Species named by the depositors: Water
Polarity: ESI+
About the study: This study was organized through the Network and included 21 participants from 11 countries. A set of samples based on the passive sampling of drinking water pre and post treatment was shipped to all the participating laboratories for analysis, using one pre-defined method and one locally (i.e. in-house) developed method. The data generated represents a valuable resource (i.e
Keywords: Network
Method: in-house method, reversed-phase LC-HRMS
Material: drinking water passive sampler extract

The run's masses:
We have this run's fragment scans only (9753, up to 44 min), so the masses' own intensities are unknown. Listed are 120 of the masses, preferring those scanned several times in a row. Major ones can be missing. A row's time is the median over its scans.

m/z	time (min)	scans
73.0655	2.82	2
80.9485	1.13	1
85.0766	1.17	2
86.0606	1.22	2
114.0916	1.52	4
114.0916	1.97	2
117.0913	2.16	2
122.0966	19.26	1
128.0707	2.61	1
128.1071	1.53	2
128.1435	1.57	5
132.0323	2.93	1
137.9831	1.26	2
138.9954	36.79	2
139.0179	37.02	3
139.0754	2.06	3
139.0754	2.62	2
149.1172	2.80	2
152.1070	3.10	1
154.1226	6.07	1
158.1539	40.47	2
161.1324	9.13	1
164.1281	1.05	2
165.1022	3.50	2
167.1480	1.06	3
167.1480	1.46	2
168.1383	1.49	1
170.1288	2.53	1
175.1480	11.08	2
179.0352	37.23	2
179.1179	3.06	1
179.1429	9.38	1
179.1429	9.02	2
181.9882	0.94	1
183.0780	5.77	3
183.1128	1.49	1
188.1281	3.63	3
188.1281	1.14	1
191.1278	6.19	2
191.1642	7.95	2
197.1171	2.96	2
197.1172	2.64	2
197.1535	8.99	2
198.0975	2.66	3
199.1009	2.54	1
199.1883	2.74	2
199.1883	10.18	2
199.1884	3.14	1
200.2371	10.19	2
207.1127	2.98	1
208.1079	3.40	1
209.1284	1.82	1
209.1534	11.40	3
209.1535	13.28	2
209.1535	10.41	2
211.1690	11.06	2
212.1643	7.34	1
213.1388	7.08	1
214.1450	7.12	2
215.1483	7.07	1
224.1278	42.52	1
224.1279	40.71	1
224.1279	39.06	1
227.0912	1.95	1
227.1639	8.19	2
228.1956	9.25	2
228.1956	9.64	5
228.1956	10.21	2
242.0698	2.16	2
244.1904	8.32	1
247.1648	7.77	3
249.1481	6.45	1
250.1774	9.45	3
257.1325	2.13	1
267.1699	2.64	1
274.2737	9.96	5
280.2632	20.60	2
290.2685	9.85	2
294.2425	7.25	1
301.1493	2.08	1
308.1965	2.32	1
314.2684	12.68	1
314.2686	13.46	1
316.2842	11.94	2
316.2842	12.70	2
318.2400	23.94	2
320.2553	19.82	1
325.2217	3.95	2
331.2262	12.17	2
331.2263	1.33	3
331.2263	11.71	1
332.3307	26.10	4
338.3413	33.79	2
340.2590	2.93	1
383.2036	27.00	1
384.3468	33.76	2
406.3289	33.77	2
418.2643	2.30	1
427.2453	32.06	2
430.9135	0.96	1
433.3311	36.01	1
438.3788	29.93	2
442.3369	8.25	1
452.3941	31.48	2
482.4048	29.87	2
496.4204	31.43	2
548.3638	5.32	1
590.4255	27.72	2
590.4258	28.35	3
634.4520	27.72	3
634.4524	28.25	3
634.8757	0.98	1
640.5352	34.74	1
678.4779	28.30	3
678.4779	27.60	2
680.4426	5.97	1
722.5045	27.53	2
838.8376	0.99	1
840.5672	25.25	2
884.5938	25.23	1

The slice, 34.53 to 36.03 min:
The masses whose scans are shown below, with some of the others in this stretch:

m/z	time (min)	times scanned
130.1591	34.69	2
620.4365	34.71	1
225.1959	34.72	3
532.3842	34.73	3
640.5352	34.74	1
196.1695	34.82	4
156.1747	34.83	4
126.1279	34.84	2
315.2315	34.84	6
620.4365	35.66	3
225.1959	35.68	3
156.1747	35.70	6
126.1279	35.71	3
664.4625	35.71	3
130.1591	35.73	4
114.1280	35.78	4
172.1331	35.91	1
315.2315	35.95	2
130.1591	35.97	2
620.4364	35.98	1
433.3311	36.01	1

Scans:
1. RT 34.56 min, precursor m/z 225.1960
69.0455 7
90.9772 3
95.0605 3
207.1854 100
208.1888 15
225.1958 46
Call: C13H25N2O+; most likely C13H24N2O as [M+H]+. No structure assigned. (p = 0.95).
Assigned peaks: m/z 69.0455 C3H5N2+ (C10H20O lost) | m/z 207.1854 C13H23N2+ (H2O lost) | m/z 225.1958 C13H25N2O+ precursor
Ranked candidates for C13H24N2O [M+H]+: 1-(1H-imidazol-2-yl)decan-1-ol, CCCCCCCCCC(O)c1ncc[nH]1: 36% | 1-(1H-imidazol-2-yl)decan-2-ol, CCCCCCCCC(O)Cc1ncc[nH]1: 12% | CCCCCCCCCC(O)c1cnc[nH]1 (in silico): 4% | other: 48%

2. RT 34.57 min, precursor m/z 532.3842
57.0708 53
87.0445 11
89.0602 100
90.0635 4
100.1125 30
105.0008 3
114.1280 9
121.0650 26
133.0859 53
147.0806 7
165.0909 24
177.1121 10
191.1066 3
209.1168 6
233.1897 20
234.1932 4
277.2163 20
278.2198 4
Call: Composition C28H54NO8+; not identified further. (p = 1.00).
Assigned peaks: m/z 57.0708 C4H9+ | m/z 87.0445 C4H7O2+ | m/z 121.0650 C8H9O+ | m/z 147.0806 C10H11O+ | m/z 165.0909 C10H13O2+ | m/z 209.1168 C12H17O3+ | m/z 233.1897 C16H25O+ | m/z 277.2163 C18H29O2+

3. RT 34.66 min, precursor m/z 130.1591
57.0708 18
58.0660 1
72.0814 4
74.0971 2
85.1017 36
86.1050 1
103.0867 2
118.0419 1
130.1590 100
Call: Composition C8H20N+; not identified further. (p = 0.97).
Assigned peaks: m/z 57.0708 C4H9+ (C4H11N lost) | m/z 72.0814 C4H10N+ (C4H10 lost) | m/z 74.0971 C4H12N+ (C4H8 lost) | m/z 85.1017 C6H13+ (C2H7N lost) | m/z 130.1590 C8H20N+ precursor

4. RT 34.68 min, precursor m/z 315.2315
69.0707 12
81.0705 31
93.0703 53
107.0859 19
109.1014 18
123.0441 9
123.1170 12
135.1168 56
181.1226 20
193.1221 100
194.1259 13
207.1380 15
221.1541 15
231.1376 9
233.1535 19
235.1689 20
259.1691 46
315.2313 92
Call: C21H31O2+; most likely C21H30O2 as [M+H]+. No structure assigned. (p = 0.95).
Assigned peaks: m/z 69.0707 C5H9+ | m/z 81.0705 C6H9+ | m/z 93.0703 C7H9+ | m/z 107.0859 C8H11+ | m/z 109.1014 C8H13+ | m/z 123.0441 C7H7O2+ (C14H24 lost) | m/z 123.1170 C9H15+ (C12H16O2 lost) | m/z 135.1168 C10H15+ (C11H16O2 lost) | m/z 181.1226 C11H17O2+ (C10H14 lost) | m/z 193.1221 C12H17O2+ (C9H14 lost) | m/z 207.1380 C13H19O2+ (C8H12 lost) | m/z 221.1541 C14H21O2+ (C7H10 lost) | m/z 231.1376 C15H19O2+ (C6H12 lost) | m/z 233.1535 C15H21O2+ (C6H10 lost) | m/z 235.1689 C15H23O2+ (C6H8 lost) | m/z 259.1691 C17H23O2+ (C4H8 lost) | m/z 315.2313 C21H31O2+ precursor
Ranked candidates for C21H30O2 [M+H]+: delta9-Tetrahydrocannabinol, CCCCCc1cc(O)c2c(c1)OC(C)(C)C1CCC(C)=CC21: 21% | Cannabidiol, C=C(C)C1CCC(C)=CC1c1c(O)cc(CCCCC)cc1O: 19% | Isotetrahydrocannabinol, C=C(C)C1CCC2(C)CC1c1c(O)cc(CCCCC)cc1O2: 4% | C=C(C)C1CCC=C(C)C1c1c(O)cc(CCCCC)cc1O: 4% | CC=CC1CCC(C)=CC1c1c(O)cc(CCCCC)cc1O: 4% | other: 48%

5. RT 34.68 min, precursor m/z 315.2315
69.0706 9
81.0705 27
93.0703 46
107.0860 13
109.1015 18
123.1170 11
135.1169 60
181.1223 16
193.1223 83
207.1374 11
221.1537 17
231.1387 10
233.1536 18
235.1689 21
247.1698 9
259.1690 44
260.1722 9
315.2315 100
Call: C21H31O2+; most likely C21H30O2 as [M+H]+. No structure assigned. (p = 0.95).
Assigned peaks: m/z 69.0706 C5H9+ | m/z 81.0705 C6H9+ | m/z 93.0703 C7H9+ | m/z 107.0860 C8H11+ | m/z 109.1015 C8H13+ | m/z 123.1170 C9H15+ (C12H16O2 lost) | m/z 135.1169 C10H15+ (C11H16O2 lost) | m/z 181.1223 C11H17O2+ (C10H14 lost) | m/z 193.1223 C12H17O2+ (C9H14 lost) | m/z 207.1374 C13H19O2+ (C8H12 lost) | m/z 221.1537 C14H21O2+ (C7H10 lost) | m/z 231.1387 C15H19O2+ (C6H12 lost) | m/z 233.1536 C15H21O2+ (C6H10 lost) | m/z 235.1689 C15H23O2+ (C6H8 lost) | m/z 247.1698 C16H23O2+ (C5H8 lost) | m/z 259.1690 C17H23O2+ (C4H8 lost) | m/z 315.2315 C21H31O2+ precursor
Ranked candidates for C21H30O2 [M+H]+: delta9-Tetrahydrocannabinol, CCCCCc1cc(O)c2c(c1)OC(C)(C)C1CCC(C)=CC21: 21% | Cannabidiol, C=C(C)C1CCC(C)=CC1c1c(O)cc(CCCCC)cc1O: 19% | Isotetrahydrocannabinol, C=C(C)C1CCC2(C)CC1c1c(O)cc(CCCCC)cc1O2: 4% | C=C(C)C1CCC=C(C)C1c1c(O)cc(CCCCC)cc1O: 4% | CC=CC1CCC(C)=CC1c1c(O)cc(CCCCC)cc1O: 4% | other: 48%

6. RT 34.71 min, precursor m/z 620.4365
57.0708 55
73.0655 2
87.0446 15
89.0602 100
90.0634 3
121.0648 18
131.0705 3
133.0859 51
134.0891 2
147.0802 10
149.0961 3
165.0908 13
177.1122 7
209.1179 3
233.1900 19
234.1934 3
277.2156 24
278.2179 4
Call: C32H62NO10+; most likely C32H58O10 as [M+NH4]+. No structure assigned. (p = 0.98).
Assigned peaks: m/z 57.0708 C4H9+ | m/z 87.0446 C4H7O2+ | m/z 89.0602 C4H9O2+ | m/z 121.0648 C8H9O+ | m/z 133.0859 C6H13O3+ | m/z 147.0802 C10H11O+ | m/z 165.0908 C10H13O2+ | m/z 177.1122 C8H17O4+ | m/z 233.1900 C16H25O+ | m/z 277.2156 C18H29O2+
Ranked candidates for C32H58O10 [M+NH4]+: Igepal CA, CC(C)(C)CC(C)(C)c1ccc(OCCOCCOCCOCCOCCOCCOCCOCCOCCO)cc1: 48% | CCCCCCCCc1ccc(OCCOCCOCCOCCOCCOCCOCCOCCOCCO)cc1: 10% | other: 42%

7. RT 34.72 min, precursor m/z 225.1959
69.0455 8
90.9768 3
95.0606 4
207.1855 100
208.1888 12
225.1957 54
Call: C13H25N2O+; most likely C13H24N2O as [M+H]+. No structure assigned. (p = 0.95).
Assigned peaks: m/z 69.0455 C3H5N2+ (C10H20O lost) | m/z 207.1855 C13H23N2+ (H2O lost) | m/z 225.1957 C13H25N2O+ precursor
Ranked candidates for C13H24N2O [M+H]+: 1-(1H-imidazol-2-yl)decan-1-ol, CCCCCCCCCC(O)c1ncc[nH]1: 36% | 1-(1H-imidazol-2-yl)decan-2-ol, CCCCCCCCC(O)Cc1ncc[nH]1: 12% | CCCCCCCCCC(O)c1cnc[nH]1 (in silico): 4% | other: 48%

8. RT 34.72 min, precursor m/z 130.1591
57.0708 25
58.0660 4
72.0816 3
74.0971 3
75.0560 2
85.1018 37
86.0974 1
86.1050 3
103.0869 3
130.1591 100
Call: Composition C8H20N+; not identified further. (p = 0.97). Class: Organonitrogen compounds.
Assigned peaks: m/z 57.0708 C4H9+ (C4H11N lost) | m/z 58.0660 C3H8N+ (C5H12 lost) | m/z 72.0816 C4H10N+ (C4H10 lost) | m/z 74.0971 C4H12N+ (C4H8 lost) | m/z 85.1018 C6H13+ (C2H7N lost) | m/z 130.1591 C8H20N+ precursor

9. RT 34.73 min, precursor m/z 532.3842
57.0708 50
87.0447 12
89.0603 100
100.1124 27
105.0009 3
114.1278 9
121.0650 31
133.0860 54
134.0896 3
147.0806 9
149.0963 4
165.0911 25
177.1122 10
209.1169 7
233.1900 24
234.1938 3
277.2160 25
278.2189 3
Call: Composition C28H54NO8+; not identified further. (p = 1.00). Class: Benzene and substituted derivatives.
Assigned peaks: m/z 57.0708 C4H9+ | m/z 87.0447 C4H7O2+ | m/z 121.0650 C8H9O+ | m/z 147.0806 C10H11O+ | m/z 165.0911 C10H13O2+ | m/z 209.1169 C12H17O3+ | m/z 233.1900 C16H25O+ | m/z 277.2160 C18H29O2+

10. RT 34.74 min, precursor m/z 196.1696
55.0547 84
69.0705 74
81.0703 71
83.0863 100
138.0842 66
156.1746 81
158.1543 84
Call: Composition C12H22NO+; not identified further. (p = 0.99).
Assigned peaks: m/z 55.0547 C4H7+ (C8H15NO lost) | m/z 69.0705 C5H9+ (C7H13NO lost) | m/z 81.0703 C6H9+ (C6H13NO lost) | m/z 83.0863 C6H11+ (C6H11NO lost) | m/z 158.1543 C9H20NO+ (C3H2 lost)

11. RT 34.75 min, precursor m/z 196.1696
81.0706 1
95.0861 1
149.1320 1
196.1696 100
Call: Composition C12H22NO+; not identified further. (p = 0.98).
Assigned peaks: m/z 81.0706 C6H9+ (C6H13NO lost) | m/z 95.0861 C7H11+ (C5H11NO lost) | m/z 149.1320 C11H17+ (CH5NO lost) | m/z 196.1696 C12H22NO+ precursor

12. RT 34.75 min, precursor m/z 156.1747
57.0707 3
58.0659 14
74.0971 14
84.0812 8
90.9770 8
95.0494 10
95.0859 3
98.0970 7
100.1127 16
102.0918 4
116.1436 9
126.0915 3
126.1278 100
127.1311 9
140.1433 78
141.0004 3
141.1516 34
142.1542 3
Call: Composition C10H22N+; not identified further. (p = 1.00).
Assigned peaks: m/z 58.0659 C3H8N+ (C7H14 lost) | m/z 74.0971 C4H12N+ (C6H10 lost) | m/z 84.0812 C5H10N+ (C5H12 lost) | m/z 98.0970 C6H12N+ (C4H10 lost) | m/z 100.1127 C6H14N+ (C4H8 lost) | m/z 116.1436 C7H18N+ (C3H4 lost) | m/z 126.1278 C8H16N+ (C2H6 lost) | m/z 140.1433 C9H18N+ (CH4 lost)

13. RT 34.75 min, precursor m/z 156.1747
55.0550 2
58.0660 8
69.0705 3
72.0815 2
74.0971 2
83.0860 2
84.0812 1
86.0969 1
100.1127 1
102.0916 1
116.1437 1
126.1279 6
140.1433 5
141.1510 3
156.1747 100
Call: Composition C10H22N+; not identified further. (p = 1.00).
Assigned peaks: m/z 55.0550 C4H7+ (C6H15N lost) | m/z 58.0660 C3H8N+ (C7H14 lost) | m/z 69.0705 C5H9+ (C5H13N lost) | m/z 72.0815 C4H10N+ (C6H12 lost) | m/z 74.0971 C4H12N+ (C6H10 lost) | m/z 83.0860 C6H11+ (C4H11N lost) | m/z 84.0812 C5H10N+ (C5H12 lost) | m/z 86.0969 C5H12N+ (C5H10 lost) | m/z 100.1127 C6H14N+ (C4H8 lost) | m/z 116.1437 C7H18N+ (C3H4 lost) | m/z 126.1279 C8H16N+ (C2H6 lost) | m/z 140.1433 C9H18N+ (CH4 lost) | m/z 156.1747 C10H22N+ precursor

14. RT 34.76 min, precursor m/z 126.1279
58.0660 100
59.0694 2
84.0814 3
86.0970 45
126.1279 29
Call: Composition C8H16N+; not identified further. Possibly formed in the source. (p = 0.97).
Assigned peaks: m/z 58.0660 C3H8N+ (C5H8 lost) | m/z 86.0970 C5H12N+ (C3H4 lost) | m/z 126.1279 C8H16N+ precursor

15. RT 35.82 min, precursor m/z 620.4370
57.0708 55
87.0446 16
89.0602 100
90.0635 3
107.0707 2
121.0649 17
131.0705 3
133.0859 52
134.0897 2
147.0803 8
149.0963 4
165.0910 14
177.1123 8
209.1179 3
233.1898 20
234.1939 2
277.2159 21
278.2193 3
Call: C32H62NO10+; most likely C32H58O10 as [M+NH4]+. No structure assigned. (p = 0.97).
Assigned peaks: m/z 57.0708 C4H9+ | m/z 87.0446 C4H7O2+ | m/z 89.0602 C4H9O2+ | m/z 121.0649 C8H9O+ | m/z 133.0859 C6H13O3+ | m/z 147.0803 C10H11O+ | m/z 165.0910 C10H13O2+ | m/z 177.1123 C8H17O4+ | m/z 233.1898 C16H25O+ | m/z 277.2159 C18H29O2+
Ranked candidates for C32H58O10 [M+NH4]+: Igepal CA, CC(C)(C)CC(C)(C)c1ccc(OCCOCCOCCOCCOCCOCCOCCOCCOCCO)cc1: 48% | CCCCCCCCc1ccc(OCCOCCOCCOCCOCCOCCOCCOCCOCCO)cc1: 10% | other: 42%

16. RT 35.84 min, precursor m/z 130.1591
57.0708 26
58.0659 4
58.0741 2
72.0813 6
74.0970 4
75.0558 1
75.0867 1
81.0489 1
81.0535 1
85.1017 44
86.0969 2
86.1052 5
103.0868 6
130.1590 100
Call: Composition C8H20N+; not identified further. (p = 0.97). Class: Organonitrogen compounds.
Assigned peaks: m/z 57.0708 C4H9+ (C4H11N lost) | m/z 58.0659 C3H8N+ (C5H12 lost) | m/z 72.0813 C4H10N+ (C4H10 lost) | m/z 74.0970 C4H12N+ (C4H8 lost) | m/z 85.1017 C6H13+ (C2H7N lost) | m/z 130.1590 C8H20N+ precursor

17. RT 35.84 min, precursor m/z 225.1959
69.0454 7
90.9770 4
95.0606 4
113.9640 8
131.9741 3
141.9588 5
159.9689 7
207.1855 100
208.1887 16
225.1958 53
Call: C13H25N2O+; most likely C13H24N2O as [M+H]+. No structure assigned. (p = 0.93).
Assigned peaks: m/z 69.0454 C3H5N2+ (C10H20O lost) | m/z 207.1855 C13H23N2+ (H2O lost) | m/z 225.1958 C13H25N2O+ precursor
Ranked candidates for C13H24N2O [M+H]+: 1-(1H-imidazol-2-yl)decan-1-ol, CCCCCCCCCC(O)c1ncc[nH]1: 36% | 1-(1H-imidazol-2-yl)decan-2-ol, CCCCCCCCC(O)Cc1ncc[nH]1: 12% | CCCCCCCCCC(O)c1cnc[nH]1 (in silico): 4% | other: 48%

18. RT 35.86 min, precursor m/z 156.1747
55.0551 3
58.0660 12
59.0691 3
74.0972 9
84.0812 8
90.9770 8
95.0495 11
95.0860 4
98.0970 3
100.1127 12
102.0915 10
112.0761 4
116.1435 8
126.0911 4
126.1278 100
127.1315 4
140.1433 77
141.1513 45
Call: Composition C10H22N+; not identified further. (p = 0.98).
Assigned peaks: m/z 58.0660 C3H8N+ (C7H14 lost) | m/z 74.0972 C4H12N+ (C6H10 lost) | m/z 84.0812 C5H10N+ (C5H12 lost) | m/z 100.1127 C6H14N+ (C4H8 lost) | m/z 116.1435 C7H18N+ (C3H4 lost) | m/z 126.1278 C8H16N+ (C2H6 lost) | m/z 140.1433 C9H18N+ (CH4 lost)

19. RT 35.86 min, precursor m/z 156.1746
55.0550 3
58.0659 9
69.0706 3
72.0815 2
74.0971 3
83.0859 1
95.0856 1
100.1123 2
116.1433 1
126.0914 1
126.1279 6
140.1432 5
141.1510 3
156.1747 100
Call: Composition C10H22N+; not identified further. (p = 1.00).
Assigned peaks: m/z 55.0550 C4H7+ (C6H15N lost) | m/z 58.0659 C3H8N+ (C7H14 lost) | m/z 69.0706 C5H9+ (C5H13N lost) | m/z 72.0815 C4H10N+ (C6H12 lost) | m/z 74.0971 C4H12N+ (C6H10 lost) | m/z 83.0859 C6H11+ (C4H11N lost) | m/z 100.1123 C6H14N+ (C4H8 lost) | m/z 116.1433 C7H18N+ (C3H4 lost) | m/z 126.1279 C8H16N+ (C2H6 lost) | m/z 140.1432 C9H18N+ (CH4 lost) | m/z 156.1747 C10H22N+ precursor
Ranked candidates for C10H22N [M]+: 1,1,4,4-tetramethylazepan-1-ium, CC1(C)CCC[N+](C)(C)CC1: 10% | 1,1,2,2,3,3-hexamethylpyrrolidin-1-ium, CC1(C)CC[N+](C)(C)C1(C)C: 4% | other: 86%

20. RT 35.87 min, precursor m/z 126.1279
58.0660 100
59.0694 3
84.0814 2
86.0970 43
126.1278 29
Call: Composition C8H16N+; not identified further. Possibly formed in the source. (p = 0.97).
Assigned peaks: m/z 58.0660 C3H8N+ (C5H8 lost) | m/z 86.0970 C5H12N+ (C3H4 lost) | m/z 126.1278 C8H16N+ precursor

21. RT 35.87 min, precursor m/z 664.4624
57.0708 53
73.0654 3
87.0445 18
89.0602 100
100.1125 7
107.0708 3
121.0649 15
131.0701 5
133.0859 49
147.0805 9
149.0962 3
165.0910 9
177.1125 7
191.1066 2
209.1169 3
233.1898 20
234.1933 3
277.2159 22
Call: C34H66NO11+; most likely C34H62O11 as [M+NH4]+. No structure assigned. (p = 0.98).
Assigned peaks: m/z 57.0708 C4H9+ | m/z 87.0445 C4H7O2+ | m/z 89.0602 C4H9O2+ | m/z 121.0649 C8H9O+ | m/z 131.0701 C6H11O3+ | m/z 133.0859 C6H13O3+ | m/z 147.0805 C10H11O+ | m/z 165.0910 C10H13O2+ | m/z 177.1125 C8H17O4+ | m/z 233.1898 C16H25O+ | m/z 277.2159 C18H29O2+
Ranked candidates for C34H62O11 [M+NH4]+: Oxtoxynol-10, CC(C)(C)CC(C)(C)c1ccc(OCCOCCOCCOCCOCCOCCOCCOCCOCCOCCO)cc1: 48% | CCCCCCCCc1ccc(OCCOCCOCCOCCOCCOCCOCCOCCOCCOCCO)cc1: 10% | other: 42%

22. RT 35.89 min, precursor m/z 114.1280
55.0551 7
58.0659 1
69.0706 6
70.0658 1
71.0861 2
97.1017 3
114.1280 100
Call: C7H16N+; most likely C7H15N as [M+H]+. No structure assigned. (p = 0.99).
Assigned peaks: m/z 55.0551 C4H7+ (C3H9N lost) | m/z 58.0659 C3H8N+ (C4H8 lost) | m/z 69.0706 C5H9+ (C2H7N lost) | m/z 70.0658 C4H8N+ (C3H8 lost) | m/z 71.0861 C5H11+ (C2H5N lost) | m/z 97.1017 C7H13+ (NH3 lost) | m/z 114.1280 C7H16N+ precursor
Ranked candidates for C7H15N [M+H]+: Azocane, C1CCCNCCC1: 10% | 2,6-Dimethylpiperidine, CC1CCCC(C)N1: 4% | hept-6-en-1-amine, C=CCCCCCN: 3% | N-ethenyl-3-methylbutan-1-amine, C=CNCCC(C)C: 3% | other: 80%

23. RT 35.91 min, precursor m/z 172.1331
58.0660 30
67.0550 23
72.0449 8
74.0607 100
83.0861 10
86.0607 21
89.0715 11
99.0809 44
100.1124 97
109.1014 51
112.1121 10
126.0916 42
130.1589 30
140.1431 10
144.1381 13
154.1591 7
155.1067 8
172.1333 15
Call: Composition C9H18NO2+; not identified further. (p = 1.00).
Assigned peaks: m/z 67.0550 C5H7+ (C4H11NO2 lost) | m/z 83.0861 C6H11+ (C3H7NO2 lost) | m/z 99.0809 C6H11O+ (C3H7NO lost) | m/z 109.1014 C8H13+ (CH5NO2 lost) | m/z 155.1067 C9H15O2+ (NH3 lost) | m/z 172.1333 C9H18NO2+ precursor

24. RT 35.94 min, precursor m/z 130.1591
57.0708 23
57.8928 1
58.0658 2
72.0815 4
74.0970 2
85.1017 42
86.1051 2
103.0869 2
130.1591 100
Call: Composition C8H20N+; not identified further. (p = 0.97). Class: Organonitrogen compounds.
Assigned peaks: m/z 57.0708 C4H9+ (C4H11N lost) | m/z 58.0658 C3H8N+ (C5H12 lost) | m/z 72.0815 C4H10N+ (C4H10 lost) | m/z 74.0970 C4H12N+ (C4H8 lost) | m/z 85.1017 C6H13+ (C2H7N lost) | m/z 130.1591 C8H20N+ precursor

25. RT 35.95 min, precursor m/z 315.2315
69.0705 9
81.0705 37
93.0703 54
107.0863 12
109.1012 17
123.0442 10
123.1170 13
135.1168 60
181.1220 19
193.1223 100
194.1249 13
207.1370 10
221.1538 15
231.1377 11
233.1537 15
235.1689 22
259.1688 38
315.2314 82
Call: C21H31O2+; most likely C21H30O2 as [M+H]+. No structure assigned. (p = 0.95).
Assigned peaks: m/z 69.0705 C5H9+ | m/z 81.0705 C6H9+ | m/z 93.0703 C7H9+ | m/z 107.0863 C8H11+ | m/z 109.1012 C8H13+ | m/z 123.0442 C7H7O2+ (C14H24 lost) | m/z 123.1170 C9H15+ (C12H16O2 lost) | m/z 135.1168 C10H15+ (C11H16O2 lost) | m/z 181.1220 C11H17O2+ (C10H14 lost) | m/z 193.1223 C12H17O2+ (C9H14 lost) | m/z 207.1370 C13H19O2+ (C8H12 lost) | m/z 221.1538 C14H21O2+ (C7H10 lost) | m/z 231.1377 C15H19O2+ (C6H12 lost) | m/z 233.1537 C15H21O2+ (C6H10 lost) | m/z 235.1689 C15H23O2+ (C6H8 lost) | m/z 259.1688 C17H23O2+ (C4H8 lost) | m/z 315.2314 C21H31O2+ precursor
Ranked candidates for C21H30O2 [M+H]+: delta9-Tetrahydrocannabinol, CCCCCc1cc(O)c2c(c1)OC(C)(C)C1CCC(C)=CC21: 21% | Cannabidiol, C=C(C)C1CCC(C)=CC1c1c(O)cc(CCCCC)cc1O: 19% | Isotetrahydrocannabinol, C=C(C)C1CCC2(C)CC1c1c(O)cc(CCCCC)cc1O2: 4% | C=C(C)C1CCC=C(C)C1c1c(O)cc(CCCCC)cc1O: 4% | CC=CC1CCC(C)=CC1c1c(O)cc(CCCCC)cc1O: 4% | other: 48%

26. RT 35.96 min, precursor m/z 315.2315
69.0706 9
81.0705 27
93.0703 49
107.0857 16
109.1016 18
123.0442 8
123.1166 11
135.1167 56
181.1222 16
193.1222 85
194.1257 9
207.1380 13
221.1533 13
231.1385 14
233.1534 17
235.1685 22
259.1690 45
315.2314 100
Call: C21H31O2+; most likely C21H30O2 as [M+H]+. No structure assigned. (p = 0.95).
Assigned peaks: m/z 69.0706 C5H9+ | m/z 81.0705 C6H9+ | m/z 93.0703 C7H9+ | m/z 107.0857 C8H11+ | m/z 109.1016 C8H13+ | m/z 123.0442 C7H7O2+ (C14H24 lost) | m/z 123.1166 C9H15+ (C12H16O2 lost) | m/z 135.1167 C10H15+ (C11H16O2 lost) | m/z 181.1222 C11H17O2+ (C10H14 lost) | m/z 193.1222 C12H17O2+ (C9H14 lost) | m/z 207.1380 C13H19O2+ (C8H12 lost) | m/z 221.1533 C14H21O2+ (C7H10 lost) | m/z 231.1385 C15H19O2+ (C6H12 lost) | m/z 233.1534 C15H21O2+ (C6H10 lost) | m/z 235.1685 C15H23O2+ (C6H8 lost) | m/z 259.1690 C17H23O2+ (C4H8 lost) | m/z 315.2314 C21H31O2+ precursor
Ranked candidates for C21H30O2 [M+H]+: delta9-Tetrahydrocannabinol, CCCCCc1cc(O)c2c(c1)OC(C)(C)C1CCC(C)=CC21: 21% | Cannabidiol, C=C(C)C1CCC(C)=CC1c1c(O)cc(CCCCC)cc1O: 19% | Isotetrahydrocannabinol, C=C(C)C1CCC2(C)CC1c1c(O)cc(CCCCC)cc1O2: 4% | C=C(C)C1CCC=C(C)C1c1c(O)cc(CCCCC)cc1O: 4% | CC=CC1CCC(C)=CC1c1c(O)cc(CCCCC)cc1O: 4% | other: 48%

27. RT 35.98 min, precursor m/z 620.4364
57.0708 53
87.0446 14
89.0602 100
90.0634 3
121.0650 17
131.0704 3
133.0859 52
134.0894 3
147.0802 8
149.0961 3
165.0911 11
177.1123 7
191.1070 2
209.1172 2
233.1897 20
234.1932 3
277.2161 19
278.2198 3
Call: C32H62NO10+; most likely C32H58O10 as [M+NH4]+. No structure assigned. (p = 0.98).
Assigned peaks: m/z 57.0708 C4H9+ | m/z 87.0446 C4H7O2+ | m/z 89.0602 C4H9O2+ | m/z 121.0650 C8H9O+ | m/z 133.0859 C6H13O3+ | m/z 147.0802 C10H11O+ | m/z 165.0911 C10H13O2+ | m/z 177.1123 C8H17O4+ | m/z 233.1897 C16H25O+ | m/z 277.2161 C18H29O2+
Ranked candidates for C32H58O10 [M+NH4]+: Igepal CA, CC(C)(C)CC(C)(C)c1ccc(OCCOCCOCCOCCOCCOCCOCCOCCOCCO)cc1: 48% | CCCCCCCCc1ccc(OCCOCCOCCOCCOCCOCCOCCOCCOCCO)cc1: 10% | other: 42%

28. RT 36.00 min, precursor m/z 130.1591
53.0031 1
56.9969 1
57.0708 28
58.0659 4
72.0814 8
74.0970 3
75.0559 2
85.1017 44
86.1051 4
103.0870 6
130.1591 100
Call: Composition C8H20N+; not identified further. (p = 0.97). Class: Organonitrogen compounds.
Assigned peaks: m/z 57.0708 C4H9+ (C4H11N lost) | m/z 58.0659 C3H8N+ (C5H12 lost) | m/z 72.0814 C4H10N+ (C4H10 lost) | m/z 74.0970 C4H12N+ (C4H8 lost) | m/z 85.1017 C6H13+ (C2H7N lost) | m/z 130.1591 C8H20N+ precursor

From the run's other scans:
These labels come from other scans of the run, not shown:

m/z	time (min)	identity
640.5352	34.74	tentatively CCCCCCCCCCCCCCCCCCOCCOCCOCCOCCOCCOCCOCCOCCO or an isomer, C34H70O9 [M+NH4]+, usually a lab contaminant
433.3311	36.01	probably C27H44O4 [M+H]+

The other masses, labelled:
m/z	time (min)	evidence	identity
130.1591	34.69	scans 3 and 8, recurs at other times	C8H20N+ (perhaps background, or a peak's tail)
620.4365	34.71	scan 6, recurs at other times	probably C32H58O10 [M+NH4]+ (perhaps background, or a peak's tail)
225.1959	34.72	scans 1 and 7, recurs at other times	probably C13H24N2O [M+H]+ (perhaps background, or a peak's tail)
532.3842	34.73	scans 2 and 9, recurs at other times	C28H54NO8+ (perhaps background, or a peak's tail)
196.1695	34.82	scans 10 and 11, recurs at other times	C12H22NO+ (perhaps background, or a peak's tail)
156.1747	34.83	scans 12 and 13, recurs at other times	C10H22N+ (perhaps background, or a peak's tail)
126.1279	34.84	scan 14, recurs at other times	probably C8H16N+ (perhaps background, or a peak's tail)
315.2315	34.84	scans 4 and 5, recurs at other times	probably C21H30O2 [M+H]+ (perhaps background, or a peak's tail)
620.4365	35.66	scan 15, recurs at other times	probably C32H58O10 [M+NH4]+ (perhaps background, or a peak's tail)
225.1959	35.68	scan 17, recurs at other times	probably C13H24N2O [M+H]+ (perhaps background, or a peak's tail)
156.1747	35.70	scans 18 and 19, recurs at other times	C10H22N+ (perhaps background, or a peak's tail)
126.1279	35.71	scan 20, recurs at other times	probably C8H16N+ (perhaps background, or a peak's tail)
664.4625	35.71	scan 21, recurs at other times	probably C34H62O11 [M+NH4]+ (perhaps background, or a peak's tail)
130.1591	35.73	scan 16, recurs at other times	C8H20N+ (perhaps background, or a peak's tail)
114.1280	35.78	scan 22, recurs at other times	probably C7H15N [M+H]+ (perhaps background, or a peak's tail)
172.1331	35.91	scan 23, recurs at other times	C9H18NO2+ (perhaps background, or a peak's tail)
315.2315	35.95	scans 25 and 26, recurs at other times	probably C21H30O2 [M+H]+ (perhaps background, or a peak's tail)
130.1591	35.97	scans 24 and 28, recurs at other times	C8H20N+ (perhaps background, or a peak's tail)
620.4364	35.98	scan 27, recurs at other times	probably C32H58O10 [M+NH4]+ (perhaps background, or a peak's tail)